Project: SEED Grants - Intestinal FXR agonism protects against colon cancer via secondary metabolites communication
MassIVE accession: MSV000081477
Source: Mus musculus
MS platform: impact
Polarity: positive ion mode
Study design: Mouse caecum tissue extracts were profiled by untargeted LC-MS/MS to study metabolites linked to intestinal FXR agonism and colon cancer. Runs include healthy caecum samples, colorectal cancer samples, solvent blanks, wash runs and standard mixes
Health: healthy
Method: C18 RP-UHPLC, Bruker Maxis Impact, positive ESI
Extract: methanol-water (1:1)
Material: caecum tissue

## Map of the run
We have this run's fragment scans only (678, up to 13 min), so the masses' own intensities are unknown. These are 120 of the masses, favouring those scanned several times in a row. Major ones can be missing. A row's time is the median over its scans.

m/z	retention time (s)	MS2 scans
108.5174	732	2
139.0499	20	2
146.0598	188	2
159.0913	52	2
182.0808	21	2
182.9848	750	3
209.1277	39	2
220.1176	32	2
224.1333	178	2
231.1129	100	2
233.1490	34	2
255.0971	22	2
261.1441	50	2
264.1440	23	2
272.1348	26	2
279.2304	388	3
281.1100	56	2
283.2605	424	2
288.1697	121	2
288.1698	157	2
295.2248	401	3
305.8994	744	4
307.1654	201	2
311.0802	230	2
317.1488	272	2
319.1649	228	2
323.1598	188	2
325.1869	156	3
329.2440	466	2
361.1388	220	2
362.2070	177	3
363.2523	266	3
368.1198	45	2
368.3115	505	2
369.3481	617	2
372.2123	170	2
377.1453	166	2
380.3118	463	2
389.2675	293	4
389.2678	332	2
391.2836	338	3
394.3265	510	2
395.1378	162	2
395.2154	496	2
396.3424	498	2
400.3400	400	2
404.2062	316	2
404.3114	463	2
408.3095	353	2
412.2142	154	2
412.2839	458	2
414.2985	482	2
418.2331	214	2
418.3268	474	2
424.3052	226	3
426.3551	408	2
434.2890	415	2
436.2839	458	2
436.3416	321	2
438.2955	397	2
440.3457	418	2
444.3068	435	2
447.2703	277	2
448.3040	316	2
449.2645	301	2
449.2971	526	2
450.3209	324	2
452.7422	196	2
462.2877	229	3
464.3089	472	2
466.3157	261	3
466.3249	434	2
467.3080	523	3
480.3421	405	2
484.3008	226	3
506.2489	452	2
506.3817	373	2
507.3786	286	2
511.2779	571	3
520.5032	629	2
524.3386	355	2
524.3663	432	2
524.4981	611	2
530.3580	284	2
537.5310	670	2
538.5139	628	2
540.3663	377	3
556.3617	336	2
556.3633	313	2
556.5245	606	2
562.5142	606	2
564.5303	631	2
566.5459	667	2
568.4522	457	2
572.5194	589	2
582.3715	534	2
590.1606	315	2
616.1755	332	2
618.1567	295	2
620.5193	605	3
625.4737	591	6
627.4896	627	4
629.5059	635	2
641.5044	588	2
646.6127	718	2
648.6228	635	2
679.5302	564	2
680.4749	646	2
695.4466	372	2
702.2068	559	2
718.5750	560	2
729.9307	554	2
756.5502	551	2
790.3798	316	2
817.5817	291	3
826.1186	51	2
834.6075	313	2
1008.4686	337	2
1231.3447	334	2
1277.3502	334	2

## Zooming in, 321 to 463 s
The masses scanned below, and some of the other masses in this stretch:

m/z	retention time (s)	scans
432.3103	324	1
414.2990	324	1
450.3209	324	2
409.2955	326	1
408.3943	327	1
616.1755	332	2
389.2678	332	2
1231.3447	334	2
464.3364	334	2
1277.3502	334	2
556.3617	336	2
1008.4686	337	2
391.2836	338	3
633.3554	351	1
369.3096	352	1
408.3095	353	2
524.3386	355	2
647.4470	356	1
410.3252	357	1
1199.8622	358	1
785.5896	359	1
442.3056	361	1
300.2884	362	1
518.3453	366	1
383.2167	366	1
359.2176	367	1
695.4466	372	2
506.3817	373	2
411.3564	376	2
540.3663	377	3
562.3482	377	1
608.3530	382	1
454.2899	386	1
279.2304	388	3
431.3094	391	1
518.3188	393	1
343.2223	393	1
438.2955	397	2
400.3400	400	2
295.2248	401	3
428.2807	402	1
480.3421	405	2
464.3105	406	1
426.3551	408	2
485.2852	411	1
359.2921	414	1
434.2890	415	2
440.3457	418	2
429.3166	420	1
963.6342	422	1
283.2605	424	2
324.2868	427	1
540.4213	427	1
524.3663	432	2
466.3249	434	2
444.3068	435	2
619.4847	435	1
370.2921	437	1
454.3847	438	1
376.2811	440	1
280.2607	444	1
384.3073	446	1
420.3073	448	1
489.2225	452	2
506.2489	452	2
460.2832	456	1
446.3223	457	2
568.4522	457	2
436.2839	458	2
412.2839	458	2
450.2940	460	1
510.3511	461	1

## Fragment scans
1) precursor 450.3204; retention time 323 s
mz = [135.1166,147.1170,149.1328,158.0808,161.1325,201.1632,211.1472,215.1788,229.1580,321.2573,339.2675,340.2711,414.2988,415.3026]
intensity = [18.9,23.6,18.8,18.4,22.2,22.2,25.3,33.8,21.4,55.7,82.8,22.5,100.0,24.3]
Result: [M+H]+ of C26H43NO5: Glycoursodeoxycholic acid, CC(CCC(=O)NCC(=O)O)C1CCC2C3C(O)CC4CC(O)CCC4(C)C3CCC12C, or an isomer much like it. Estimated probability 0.91. Likely class: Steroids and steroid derivatives.
Peak assignments: 414.2988 C26H40NO3+ loss of 2 H2O; 339.2675 C24H35O+; 321.2573 C24H33+; 229.1580 C16H21O+; 215.1788 C16H23+; 211.1472 C16H19+; 201.1632 C15H21+; 161.1325 C12H17+; 158.0808 C7H12NO3+; 149.1328 C11H17+; 147.1170 C11H15+; 135.1166 C10H15+

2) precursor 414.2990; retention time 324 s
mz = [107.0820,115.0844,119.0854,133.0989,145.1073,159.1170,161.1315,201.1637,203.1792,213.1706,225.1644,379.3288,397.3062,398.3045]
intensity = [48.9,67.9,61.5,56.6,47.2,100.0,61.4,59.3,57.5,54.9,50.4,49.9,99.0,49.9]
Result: Ion formula C26H40NO3+; adduct and structure open. Estimated probability 0.92.
Peak assignments: 225.1644 C17H21+; 203.1792 C15H23+; 201.1637 C15H21+; 161.1315 C12H17+; 159.1170 C12H15+; 133.0989 C10H13+; 119.0854 C9H11+

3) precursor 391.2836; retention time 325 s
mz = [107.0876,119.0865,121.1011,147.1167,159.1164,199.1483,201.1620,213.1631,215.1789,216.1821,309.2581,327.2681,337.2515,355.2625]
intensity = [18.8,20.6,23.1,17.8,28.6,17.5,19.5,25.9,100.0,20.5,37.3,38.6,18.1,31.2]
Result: [M+H]+ of 12-Ketolithocholic acid (C24H38O4); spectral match. CC(CCC(=O)O)C1CCC2C3CCC4CC(O)CCC4(C)C3CC(=O)C12C.
Peak assignments: 355.2625 C24H35O2+ loss of 2 H2O; 337.2515 C24H33O+ loss of 3 H2O; 327.2681 C23H35O+ loss of CH2O2 + H2O; 309.2581 C23H33+; 215.1789 C16H23+; 213.1631 C16H21+; 201.1620 C15H21+; 199.1483 C15H19+; 159.1164 C12H15+; 147.1167 C11H15+; 121.1011 C9H13+; 119.0865 C9H11+

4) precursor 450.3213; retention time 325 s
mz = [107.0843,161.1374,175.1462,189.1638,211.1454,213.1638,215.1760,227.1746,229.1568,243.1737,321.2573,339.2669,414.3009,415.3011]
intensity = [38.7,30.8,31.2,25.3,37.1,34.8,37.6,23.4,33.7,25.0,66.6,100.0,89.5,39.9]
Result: C26H43NO5, [M+H]+: glycodeoxycholic acid or an isomer (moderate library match). CC(CCC(=O)NCC(=O)O)C1CCC2C3CCC4CC(O)CCC4(C)C3CC(O)C12C. Compound class: Lipids and lipid-like molecules / Steroids and steroid derivatives.
Peak assignments: 414.3009 C26H40NO3+ loss of 2 H2O; 339.2669 C24H35O+; 321.2573 C24H33+; 243.1737 C17H23O+; 229.1568 C16H21O+; 215.1760 C16H23+; 213.1638 C16H21+; 211.1454 C16H19+; 189.1638 C14H21+; 175.1462 C13H19+; 107.0843 C8H11+

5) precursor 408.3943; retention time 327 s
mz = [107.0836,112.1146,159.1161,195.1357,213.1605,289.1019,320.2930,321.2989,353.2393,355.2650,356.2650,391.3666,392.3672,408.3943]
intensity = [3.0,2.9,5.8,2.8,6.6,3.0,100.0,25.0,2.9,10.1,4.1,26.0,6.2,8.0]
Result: Ion C25H50N3O+, likely [M+H]+ of C25H49N3O; structure open. Estimated probability 0.91.
Peak assignments: 408.3943 precursor; 391.3666 C25H47N2O+ loss of NH3; 320.2930 C21H38NO+ loss of C4H12N2; 213.1605 C16H21+; 159.1161 C12H15+

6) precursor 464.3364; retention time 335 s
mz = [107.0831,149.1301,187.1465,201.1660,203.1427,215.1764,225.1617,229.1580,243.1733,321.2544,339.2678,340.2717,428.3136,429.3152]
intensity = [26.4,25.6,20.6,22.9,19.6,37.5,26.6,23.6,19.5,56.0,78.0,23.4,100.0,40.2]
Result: [M+H]+ of C27H45NO5; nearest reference CC(CCC(=O)NCCC(=O)O)C1CCC2C3CCC4CC(O)CCC4(C)C3CC(O)C12C, or a close isomer. The isomer CC(CCC(=O)N(C)CC(=O)O)C1CCC2C3CCC4CC(O)CCC4(C)C3CC(O)C12C fits about as well.
Peak assignments: 428.3136 C27H42NO3+ loss of 2 H2O; 339.2678 C24H35O+; 321.2544 C24H33+; 243.1733 C17H23O+; 229.1580 C16H21O+; 225.1617 C17H21+; 215.1764 C16H23+; 203.1427 C14H19O+; 187.1465 C14H19+; 149.1301 C11H17+

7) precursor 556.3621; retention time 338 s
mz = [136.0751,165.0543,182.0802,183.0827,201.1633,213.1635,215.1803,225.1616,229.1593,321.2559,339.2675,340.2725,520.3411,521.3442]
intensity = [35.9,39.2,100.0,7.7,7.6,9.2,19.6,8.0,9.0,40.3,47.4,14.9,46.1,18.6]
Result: C33H49NO6, seen as [M+H]+. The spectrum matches Tyr-DCA, CC(CCC(=O)NC(Cc1ccc(O)cc1)C(=O)O)C1CCC2C3CCC4CC(O)CCC4(C)C3CC(O)C12C (MSI level 2). Alternative with the same formula: Tyr-HDCA (CC(CCC(=O)NC(Cc1ccc(O)cc1)C(=O)O)C1CCC2C3CC(O)C4CC(O)CCC4(C)C3CCC12C).
Peak assignments: 520.3411 C33H46NO4+ loss of 2 H2O; 339.2675 C24H35O+; 321.2559 C24H33+; 229.1593 C16H21O+; 225.1616 C17H21+; 215.1803 C16H23+; 213.1635 C16H21+; 201.1633 C15H21+; 182.0802 C9H12NO3+; 165.0543 C9H9O3+; 136.0751 C8H10NO+

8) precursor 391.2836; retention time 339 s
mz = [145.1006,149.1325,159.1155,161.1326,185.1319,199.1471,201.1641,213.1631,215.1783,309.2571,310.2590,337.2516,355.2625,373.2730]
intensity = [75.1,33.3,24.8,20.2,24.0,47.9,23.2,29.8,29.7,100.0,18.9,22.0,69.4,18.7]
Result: C24H38O4, seen as [M+H]+. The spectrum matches 12-Ketolithocholic acid, CC(CCC(=O)O)C1CCC2C3CCC4CC(O)CCC4(C)C3CC(=O)C12C (MSI level 2).
Peak assignments: 373.2730 C24H37O3+ loss of H2O; 355.2625 C24H35O2+ loss of 2 H2O; 337.2516 C24H33O+ loss of 3 H2O; 309.2571 C23H33+; 215.1783 C16H23+; 213.1631 C16H21+; 201.1641 C15H21+; 199.1471 C15H19+; 185.1319 C14H17+; 161.1326 C12H17+; 159.1155 C12H15+; 149.1325 C11H17+; 145.1006 C11H13+

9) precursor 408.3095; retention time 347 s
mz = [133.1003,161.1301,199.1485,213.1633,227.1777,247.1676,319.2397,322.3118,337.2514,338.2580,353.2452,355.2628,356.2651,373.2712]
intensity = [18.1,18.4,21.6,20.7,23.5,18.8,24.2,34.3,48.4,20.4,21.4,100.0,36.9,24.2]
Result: Ion formula C24H42NO4+; adduct and structure open. Estimated probability 1.00.
Peak assignments: 373.2712 C24H37O3+ loss of H2O + NH3; 355.2628 C24H35O2+ loss of 2 H2O + NH3; 337.2514 C24H33O+; 322.3118 C21H40NO+ loss of C3H2O3; 319.2397 C24H31+; 247.1676 C16H23O2+; 213.1633 C16H21+; 199.1485 C15H19+; 161.1301 C12H17+; 133.1003 C10H13+

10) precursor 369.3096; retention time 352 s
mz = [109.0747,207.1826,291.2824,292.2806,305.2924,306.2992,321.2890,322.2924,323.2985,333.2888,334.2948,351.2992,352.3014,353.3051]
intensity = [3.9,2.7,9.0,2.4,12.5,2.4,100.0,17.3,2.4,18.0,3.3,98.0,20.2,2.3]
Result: Ion C21H41N2O3+, likely [M+H]+ of C21H40N2O3; structure open. Estimated probability 0.82.
Peak assignments: 351.2992 C21H39N2O2+ loss of H2O; 333.2888 C21H37N2O+ loss of 2 H2O; 321.2890 C20H37N2O+ loss of CH4O2; 305.2924 C20H37N2+ loss of CH2O2 + H2O

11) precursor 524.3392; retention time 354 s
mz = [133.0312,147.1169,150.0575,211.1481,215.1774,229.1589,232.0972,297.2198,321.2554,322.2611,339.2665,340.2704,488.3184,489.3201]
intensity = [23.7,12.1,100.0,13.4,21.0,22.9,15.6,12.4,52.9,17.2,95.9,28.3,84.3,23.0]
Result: C29H49NO5S, seen as [M+H]+. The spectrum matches Met-DCA, CSCCC(NC(=O)CCC(C)C1CCC2C3CCC4CC(O)CCC4(C)C3CC(O)C12C)C(=O)O (MSI level 2). Alternative with the same formula: Met-CDCA (CSCCC(NC(=O)CCC(C)C1CCC2C3C(O)CC4CC(O)CCC4(C)C3CCC12C)C(=O)O).
Peak assignments: 488.3184 C29H46NO3S+ loss of 2 H2O; 297.2198 C21H29O+; 215.1774 C16H23+; 150.0575 C5H12NO2S+; 147.1169 C11H15+; 133.0312 C5H9O2S+

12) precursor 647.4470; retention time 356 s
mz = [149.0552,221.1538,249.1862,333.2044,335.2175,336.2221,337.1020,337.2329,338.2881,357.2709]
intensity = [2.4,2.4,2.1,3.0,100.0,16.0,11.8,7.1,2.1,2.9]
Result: Ion formula C36H64NaO8+; adduct and structure open. Estimated probability 0.98.

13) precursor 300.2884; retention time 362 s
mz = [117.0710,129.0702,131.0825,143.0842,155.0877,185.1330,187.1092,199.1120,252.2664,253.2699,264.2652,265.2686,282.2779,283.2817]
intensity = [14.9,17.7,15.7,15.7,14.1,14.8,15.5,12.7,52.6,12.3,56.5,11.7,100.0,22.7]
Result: Ion formula C18H38NO2+; adduct and structure open. Estimated probability 1.00.
Peak assignments: 282.2779 C18H36NO+ loss of H2O; 264.2652 C18H34N+ loss of 2 H2O; 252.2664 C17H34N+ loss of CH4O2

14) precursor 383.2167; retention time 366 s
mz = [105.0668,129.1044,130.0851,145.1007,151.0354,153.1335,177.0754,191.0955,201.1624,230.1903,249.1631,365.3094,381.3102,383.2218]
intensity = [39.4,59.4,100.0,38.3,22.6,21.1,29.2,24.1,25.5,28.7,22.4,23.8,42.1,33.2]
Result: Best ion formula, uncertain: C22H32NaO4+. This scan alone may not settle the call. Some main peaks are unassigned, so the spectrum may be mixed.

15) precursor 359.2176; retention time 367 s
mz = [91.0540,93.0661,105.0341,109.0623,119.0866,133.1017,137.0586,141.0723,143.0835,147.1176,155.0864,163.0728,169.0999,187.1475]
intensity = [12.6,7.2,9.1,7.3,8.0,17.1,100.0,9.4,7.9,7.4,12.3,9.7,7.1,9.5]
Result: Best ion formula, uncertain: C20H32NaO4+. This scan alone may not settle the call. Estimated probability 0.75.
Peak assignments: 187.1475 C14H19+; 169.0999 C13H13+; 155.0864 C12H11+; 147.1176 C11H15+; 137.0586 C8H9O2+; 133.1017 C10H13+; 119.0866 C9H11+; 109.0623 C5H10NaO+; 105.0341 C7H5O+; 91.0540 C7H7+

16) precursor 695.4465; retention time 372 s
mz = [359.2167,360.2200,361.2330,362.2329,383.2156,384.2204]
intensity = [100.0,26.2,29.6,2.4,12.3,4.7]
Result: Best ion formula, uncertain: C40H64NaO8+. Estimated probability 0.81.

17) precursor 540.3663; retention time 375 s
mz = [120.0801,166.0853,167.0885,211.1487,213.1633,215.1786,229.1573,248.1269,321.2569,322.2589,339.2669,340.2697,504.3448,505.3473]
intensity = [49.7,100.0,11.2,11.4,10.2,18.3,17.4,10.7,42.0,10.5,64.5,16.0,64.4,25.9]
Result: Level 2: Phe-DCA | C33H49NO5 | [M+H]+ | C12(C)C(O)CC3C(CCC4CC(O)CCC43C)C1CCC2C(C)CCC(=O)NC(Cc1ccccc1)C(=O)O The isomer Phenylalanine conjugated chenodeoxycholic acid (CC(CCC(=O)NC(Cc1ccccc1)C(=O)O)C1CCC2C3C(O)CC4CC(O)CCC4(C)C3CCC12C) fits about as well.
Peak assignments: 504.3448 C33H46NO3+ loss of 2 H2O; 339.2669 C24H35O+; 321.2569 C24H33+; 248.1269 C14H18NO3+; 229.1573 C16H21O+; 215.1786 C16H23+; 213.1633 C16H21+; 211.1487 C16H19+; 166.0853 C9H12NO2+; 120.0801 C8H10N+

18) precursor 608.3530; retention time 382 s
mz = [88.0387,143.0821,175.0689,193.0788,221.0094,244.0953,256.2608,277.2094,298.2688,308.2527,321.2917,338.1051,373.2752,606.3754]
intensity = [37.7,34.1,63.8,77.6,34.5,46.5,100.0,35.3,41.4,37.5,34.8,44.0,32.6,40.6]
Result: Best ion formula, uncertain: C34H51NNaO7+. Another ion of the same compound would help confirm this. Estimated probability 0.79.
Peak assignments: 308.2527 C17H35NNaO2+; 277.2094 C16H30NaO2+; 256.2608 C16H34NO+; 88.0387 C3H6NO2+

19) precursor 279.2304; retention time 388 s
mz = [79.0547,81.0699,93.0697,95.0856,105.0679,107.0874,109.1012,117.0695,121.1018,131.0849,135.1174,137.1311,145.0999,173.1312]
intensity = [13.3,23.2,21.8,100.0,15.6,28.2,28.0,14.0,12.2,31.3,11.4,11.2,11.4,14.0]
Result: C18H30O2, [M+H]+: FA 18:3 or an isomer (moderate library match).
Peak assignments: 145.0999 C11H13+; 137.1311 C10H17+; 135.1174 C10H15+; 131.0849 C10H11+; 121.1018 C9H13+; 117.0695 C9H9+; 109.1012 C8H13+; 105.0679 C8H9+; 95.0856 C7H11+; 93.0697 C7H9+; 81.0699 C6H9+; 79.0547 C6H7+

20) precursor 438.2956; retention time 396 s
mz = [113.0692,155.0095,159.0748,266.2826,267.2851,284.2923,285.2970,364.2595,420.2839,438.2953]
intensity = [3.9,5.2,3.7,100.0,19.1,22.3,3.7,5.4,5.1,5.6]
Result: C21H44NO6P, [M+H]+: LPE O-16:1 or an isomer (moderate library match). Double-bond position and branching are not determined.
Peak assignments: 438.2953 precursor; 420.2839 C21H43NO5P+ loss of H2O; 364.2595 C18H39NO4P+ loss of C3H6O2; 284.2923 C18H38NO+; 266.2826 C18H36N+; 155.0095 C3H8O5P+

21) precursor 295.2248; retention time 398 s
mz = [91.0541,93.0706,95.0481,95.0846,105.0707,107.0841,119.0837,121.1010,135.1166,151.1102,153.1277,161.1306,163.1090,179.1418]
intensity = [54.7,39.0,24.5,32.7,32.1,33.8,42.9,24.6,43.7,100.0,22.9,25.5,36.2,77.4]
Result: Ion formula C18H31O3+; adduct and structure open. Estimated probability 1.00.
Peak assignments: 179.1418 C12H19O+; 161.1306 C12H17+; 153.1277 C10H17O+; 151.1102 C10H15O+; 135.1166 C10H15+; 121.1010 C9H13+; 119.0837 C9H11+; 107.0841 C8H11+; 105.0707 C8H9+; 95.0846 C7H11+; 95.0481 C6H7O+; 93.0706 C7H9+; 91.0541 C7H7+

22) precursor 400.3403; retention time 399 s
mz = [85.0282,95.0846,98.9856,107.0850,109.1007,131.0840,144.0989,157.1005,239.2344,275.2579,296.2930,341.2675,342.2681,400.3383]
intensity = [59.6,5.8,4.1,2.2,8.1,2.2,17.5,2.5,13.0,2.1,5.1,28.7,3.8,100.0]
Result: Ion formula C23H46NO4+; adduct and structure open. Estimated probability 1.00. Likely class: Fatty Acyls.
Peak assignments: 400.3383 precursor; 341.2675 C20H37O4+ loss of C3H9N; 296.2930 C19H38NO+; 239.2344 C16H31O+; 157.1005 C12H13+; 109.1007 C8H13+; 95.0846 C7H11+; 85.0282 C4H5O2+

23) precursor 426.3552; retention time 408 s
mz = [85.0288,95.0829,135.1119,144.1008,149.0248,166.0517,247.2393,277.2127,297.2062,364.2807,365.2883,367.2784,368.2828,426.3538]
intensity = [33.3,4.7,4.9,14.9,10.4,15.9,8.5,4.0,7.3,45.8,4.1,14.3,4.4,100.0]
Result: Fragments are those of a acylcarnitine. Mass fits CAR 18:1, C25H47NO4, as [M+H]+.
Peak assignments: 426.3538 precursor; 367.2784 C22H39O4+ loss of C3H9N; 364.2807 C22H38NO3+; 297.2062 C17H29O4+; 247.2393 C18H31+; 144.1008 C7H14NO2+; 85.0288 C4H5O2+

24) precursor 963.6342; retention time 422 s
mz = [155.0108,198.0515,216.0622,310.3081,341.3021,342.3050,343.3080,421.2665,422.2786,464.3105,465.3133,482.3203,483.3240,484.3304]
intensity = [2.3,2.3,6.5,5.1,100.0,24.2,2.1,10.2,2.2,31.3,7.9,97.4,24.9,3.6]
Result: Ion formula C46H97N2O14P2+; adduct and structure open. Estimated probability 0.95.
Peak assignments: 341.3021 C21H41O3+; 310.3081 C20H40NO+

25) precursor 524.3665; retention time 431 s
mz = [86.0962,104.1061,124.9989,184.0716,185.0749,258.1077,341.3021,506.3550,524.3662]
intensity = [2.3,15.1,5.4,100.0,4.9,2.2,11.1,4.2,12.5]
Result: Lipid: LPC 18:0 (C26H54NO7P, [M+H]+).
Peak assignments: 524.3662 precursor; 506.3550 C26H53NO6P+ loss of H2O; 341.3021 C21H41O3+; 184.0716 C5H15NO4P+; 124.9989 C2H6O4P+; 104.1061 C5H14NO+

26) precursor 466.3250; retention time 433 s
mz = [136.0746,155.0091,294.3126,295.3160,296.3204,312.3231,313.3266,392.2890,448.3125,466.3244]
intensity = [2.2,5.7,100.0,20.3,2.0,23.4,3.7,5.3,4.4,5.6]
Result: C23H48NO6P, seen as [M+H]+: LPE O-18:1.
Peak assignments: 466.3244 precursor; 448.3125 C23H47NO5P+ loss of H2O; 392.2890 C20H43NO4P+ loss of C3H6O2; 312.3231 C20H42NO+; 294.3126 C20H40N+; 155.0091 C3H8O5P+

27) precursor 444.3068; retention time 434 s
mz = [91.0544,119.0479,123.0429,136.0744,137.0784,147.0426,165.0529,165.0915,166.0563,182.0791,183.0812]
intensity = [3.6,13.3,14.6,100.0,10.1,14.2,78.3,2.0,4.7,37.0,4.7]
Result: Lipid FA 18:2 amide of tyrosine (C27H41NO4, [M+H]+), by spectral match.
Peak assignments: 182.0791 C9H12NO3+; 165.0529 C9H9O3+; 147.0426 C9H7O2+; 136.0744 C8H10NO+; 123.0429 C7H7O2+; 119.0479 C8H7O+; 91.0544 C7H7+

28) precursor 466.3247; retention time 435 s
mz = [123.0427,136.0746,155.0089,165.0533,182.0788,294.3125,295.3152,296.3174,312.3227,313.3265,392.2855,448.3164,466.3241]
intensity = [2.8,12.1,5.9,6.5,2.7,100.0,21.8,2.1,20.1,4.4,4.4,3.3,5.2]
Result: C23H48NO6P, seen as [M+H]+: LPE O-18:1. The chain is known only by its carbons and double bonds.
Peak assignments: 466.3241 precursor; 448.3164 C23H47NO5P+ loss of H2O; 312.3227 C20H42NO+; 294.3125 C20H40N+; 155.0089 C3H8O5P+

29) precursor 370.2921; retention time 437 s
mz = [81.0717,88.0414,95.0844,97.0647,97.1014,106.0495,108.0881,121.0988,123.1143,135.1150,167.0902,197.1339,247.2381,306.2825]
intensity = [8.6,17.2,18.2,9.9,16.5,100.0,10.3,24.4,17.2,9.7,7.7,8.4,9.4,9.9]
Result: Ion formula C21H40NO4+; adduct and structure open. Estimated probability 0.98.
Peak assignments: 247.2381 C18H31+; 135.1150 C10H15+; 106.0495 C3H8NO3+; 97.1014 C7H13+; 97.0647 C6H9O+; 95.0844 C7H11+

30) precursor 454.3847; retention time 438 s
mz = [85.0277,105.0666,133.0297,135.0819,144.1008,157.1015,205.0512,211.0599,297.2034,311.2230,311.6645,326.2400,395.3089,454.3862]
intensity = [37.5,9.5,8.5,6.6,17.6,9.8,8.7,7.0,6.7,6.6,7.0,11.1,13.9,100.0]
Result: Lipid: CAR 20:1 (C27H51NO4, [M+H]+).
Peak assignments: 454.3862 precursor; 311.2230 C18H31O4+; 297.2034 C17H29O4+; 157.1015 C12H13+; 144.1008 C7H14NO2+; 85.0277 C4H5O2+

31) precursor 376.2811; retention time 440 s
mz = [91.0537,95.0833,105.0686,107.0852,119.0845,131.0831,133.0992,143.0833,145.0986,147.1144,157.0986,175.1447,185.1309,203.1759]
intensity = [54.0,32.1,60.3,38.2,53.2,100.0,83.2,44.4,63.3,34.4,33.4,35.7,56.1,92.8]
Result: [M+H]+ of FA 20:4 amide of alanine, C23H37NO3. Estimated probability 0.90.
Peak assignments: 185.1309 C14H17+; 157.0986 C12H13+; 147.1144 C11H15+; 143.0833 C11H11+; 133.0992 C10H13+; 131.0831 C10H11+; 119.0845 C9H11+; 107.0852 C8H11+; 105.0686 C8H9+; 95.0833 C7H11+; 91.0537 C7H7+

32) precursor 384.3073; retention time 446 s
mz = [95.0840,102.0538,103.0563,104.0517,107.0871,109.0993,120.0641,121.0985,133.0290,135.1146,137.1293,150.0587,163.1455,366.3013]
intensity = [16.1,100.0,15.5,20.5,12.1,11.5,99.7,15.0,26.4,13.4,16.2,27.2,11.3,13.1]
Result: Ion formula C22H42NO4+; adduct and structure open. Estimated probability 1.00.
Peak assignments: 366.3013 C22H40NO3+ loss of H2O; 163.1455 C12H19+; 135.1146 C10H15+; 133.0290 C8H5O2+; 120.0641 C4H10NO3+; 109.0993 C8H13+; 102.0538 C4H8NO2+; 95.0840 C7H11+

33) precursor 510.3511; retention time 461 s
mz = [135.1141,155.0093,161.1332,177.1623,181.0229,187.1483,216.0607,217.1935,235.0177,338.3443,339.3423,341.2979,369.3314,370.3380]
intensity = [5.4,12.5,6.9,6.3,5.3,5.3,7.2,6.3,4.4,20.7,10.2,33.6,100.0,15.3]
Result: LPE 20:0, C25H52NO7P, [M+H]+; lysophosphatidylethanolamine by its class-specific fragments.
Peak assignments: 369.3314 C23H45O3+; 217.1935 C16H25+; 216.0607 C5H15NO6P+; 187.1483 C14H19+; 177.1623 C13H21+; 161.1332 C12H17+; 155.0093 C3H8O5P+

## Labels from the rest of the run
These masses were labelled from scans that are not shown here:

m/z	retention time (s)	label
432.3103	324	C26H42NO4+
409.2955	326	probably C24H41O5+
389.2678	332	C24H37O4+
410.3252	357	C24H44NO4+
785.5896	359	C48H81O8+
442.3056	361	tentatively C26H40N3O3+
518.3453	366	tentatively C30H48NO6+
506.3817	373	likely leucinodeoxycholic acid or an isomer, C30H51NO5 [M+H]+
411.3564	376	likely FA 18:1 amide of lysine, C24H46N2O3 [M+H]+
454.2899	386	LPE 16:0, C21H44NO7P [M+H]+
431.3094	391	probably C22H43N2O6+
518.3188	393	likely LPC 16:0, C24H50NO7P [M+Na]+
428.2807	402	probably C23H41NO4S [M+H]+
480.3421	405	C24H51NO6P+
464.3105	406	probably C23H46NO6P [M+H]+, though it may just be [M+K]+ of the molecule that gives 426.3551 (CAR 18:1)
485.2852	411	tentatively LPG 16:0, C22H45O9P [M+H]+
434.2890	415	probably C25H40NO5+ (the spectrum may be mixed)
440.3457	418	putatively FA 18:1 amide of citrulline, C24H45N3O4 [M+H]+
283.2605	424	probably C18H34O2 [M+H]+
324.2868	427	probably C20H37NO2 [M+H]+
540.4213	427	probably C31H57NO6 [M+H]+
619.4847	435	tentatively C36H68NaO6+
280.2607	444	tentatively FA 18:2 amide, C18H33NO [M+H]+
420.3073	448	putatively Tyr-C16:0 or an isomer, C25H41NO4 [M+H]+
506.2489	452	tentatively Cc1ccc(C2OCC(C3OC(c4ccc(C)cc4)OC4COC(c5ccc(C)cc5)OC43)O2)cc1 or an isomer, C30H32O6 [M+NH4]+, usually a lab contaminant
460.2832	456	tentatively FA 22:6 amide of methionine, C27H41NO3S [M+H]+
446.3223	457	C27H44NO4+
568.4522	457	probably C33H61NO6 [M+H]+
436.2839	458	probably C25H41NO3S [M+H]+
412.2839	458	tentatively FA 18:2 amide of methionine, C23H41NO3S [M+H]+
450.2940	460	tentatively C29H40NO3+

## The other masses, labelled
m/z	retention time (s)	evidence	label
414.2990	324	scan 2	C26H40NO3+
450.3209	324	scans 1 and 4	Glycoursodeoxycholic acid or an isomer, C26H43NO5 [M+H]+
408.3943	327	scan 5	probably C25H49N3O [M+H]+
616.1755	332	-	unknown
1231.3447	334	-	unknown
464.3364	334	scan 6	tentatively CC(CCC(=O)NCCC(=O)O)C1CCC2C3CCC4CC(O)CCC4(C)C3CC(O)C12C or an isomer, C27H45NO5 [M+H]+
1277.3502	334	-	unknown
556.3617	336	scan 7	putatively Tyr-DCA or an isomer, C33H49NO6 [M+H]+
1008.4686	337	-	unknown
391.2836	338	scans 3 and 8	putatively 12-Ketolithocholic acid, C24H38O4 [M+H]+
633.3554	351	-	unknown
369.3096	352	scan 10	probably C21H40N2O3 [M+H]+
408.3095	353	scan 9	C24H42NO4+
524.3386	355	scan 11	putatively Met-DCA or an isomer, C29H49NO5S [M+H]+
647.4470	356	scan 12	C36H64NaO8+
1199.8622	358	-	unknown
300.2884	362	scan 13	C18H38NO2+
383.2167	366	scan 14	tentatively C22H32NaO4+ (the spectrum may be mixed)
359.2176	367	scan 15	tentatively C20H32NaO4+
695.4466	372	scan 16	tentatively C40H64NaO8+
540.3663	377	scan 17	putatively Phe-DCA or an isomer, C33H49NO5 [M+H]+
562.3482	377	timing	probably [M+Na]+ of the molecule that gives 540.3663 (putatively Phe-DCA or an isomer)
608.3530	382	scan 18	tentatively C34H51NNaO7+
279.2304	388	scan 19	tentatively FA 18:3 or an isomer, C18H30O2 [M+H]+
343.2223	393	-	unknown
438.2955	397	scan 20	tentatively LPE O-16:1 or an isomer, C21H44NO6P [M+H]+
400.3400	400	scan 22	C23H46NO4+
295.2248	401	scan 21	C18H31O3+
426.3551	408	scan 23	CAR 18:1, C25H47NO4 [M+H]+
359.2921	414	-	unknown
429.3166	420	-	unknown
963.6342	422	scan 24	C46H97N2O14P2+
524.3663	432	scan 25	LPC 18:0, C26H54NO7P [M+H]+
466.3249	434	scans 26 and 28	putatively LPE O-18:1, C23H48NO6P [M+H]+
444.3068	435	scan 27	putatively FA 18:2 amide of tyrosine, C27H41NO4 [M+H]+
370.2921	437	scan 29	C21H40NO4+
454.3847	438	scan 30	CAR 20:1, C27H51NO4 [M+H]+
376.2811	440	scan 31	FA 20:4 amide of alanine, C23H37NO3 [M+H]+
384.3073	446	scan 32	C22H42NO4+
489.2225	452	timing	probably [M+H]+ of the molecule that gives 506.2489 (C30H32O6), usually a lab contaminant
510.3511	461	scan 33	LPE 20:0, C25H52NO7P [M+H]+

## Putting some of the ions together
- At 377 s, 2 masses probably come from one molecule, putatively Phe-DCA or an isomer (C33H49NO5): 540.3663 [M+H]+ and 562.3482 [M+Na]+.
- At 452 s, 2 masses probably come from one molecule, tentatively Cc1ccc(C2OCC(C3OC(c4ccc(C)cc4)OC4COC(c5ccc(C)cc5)OC43)O2)cc1 or an isomer (C30H32O6), usually a lab contaminant: 506.2489 [M+NH4]+ and 489.2225 [M+H]+.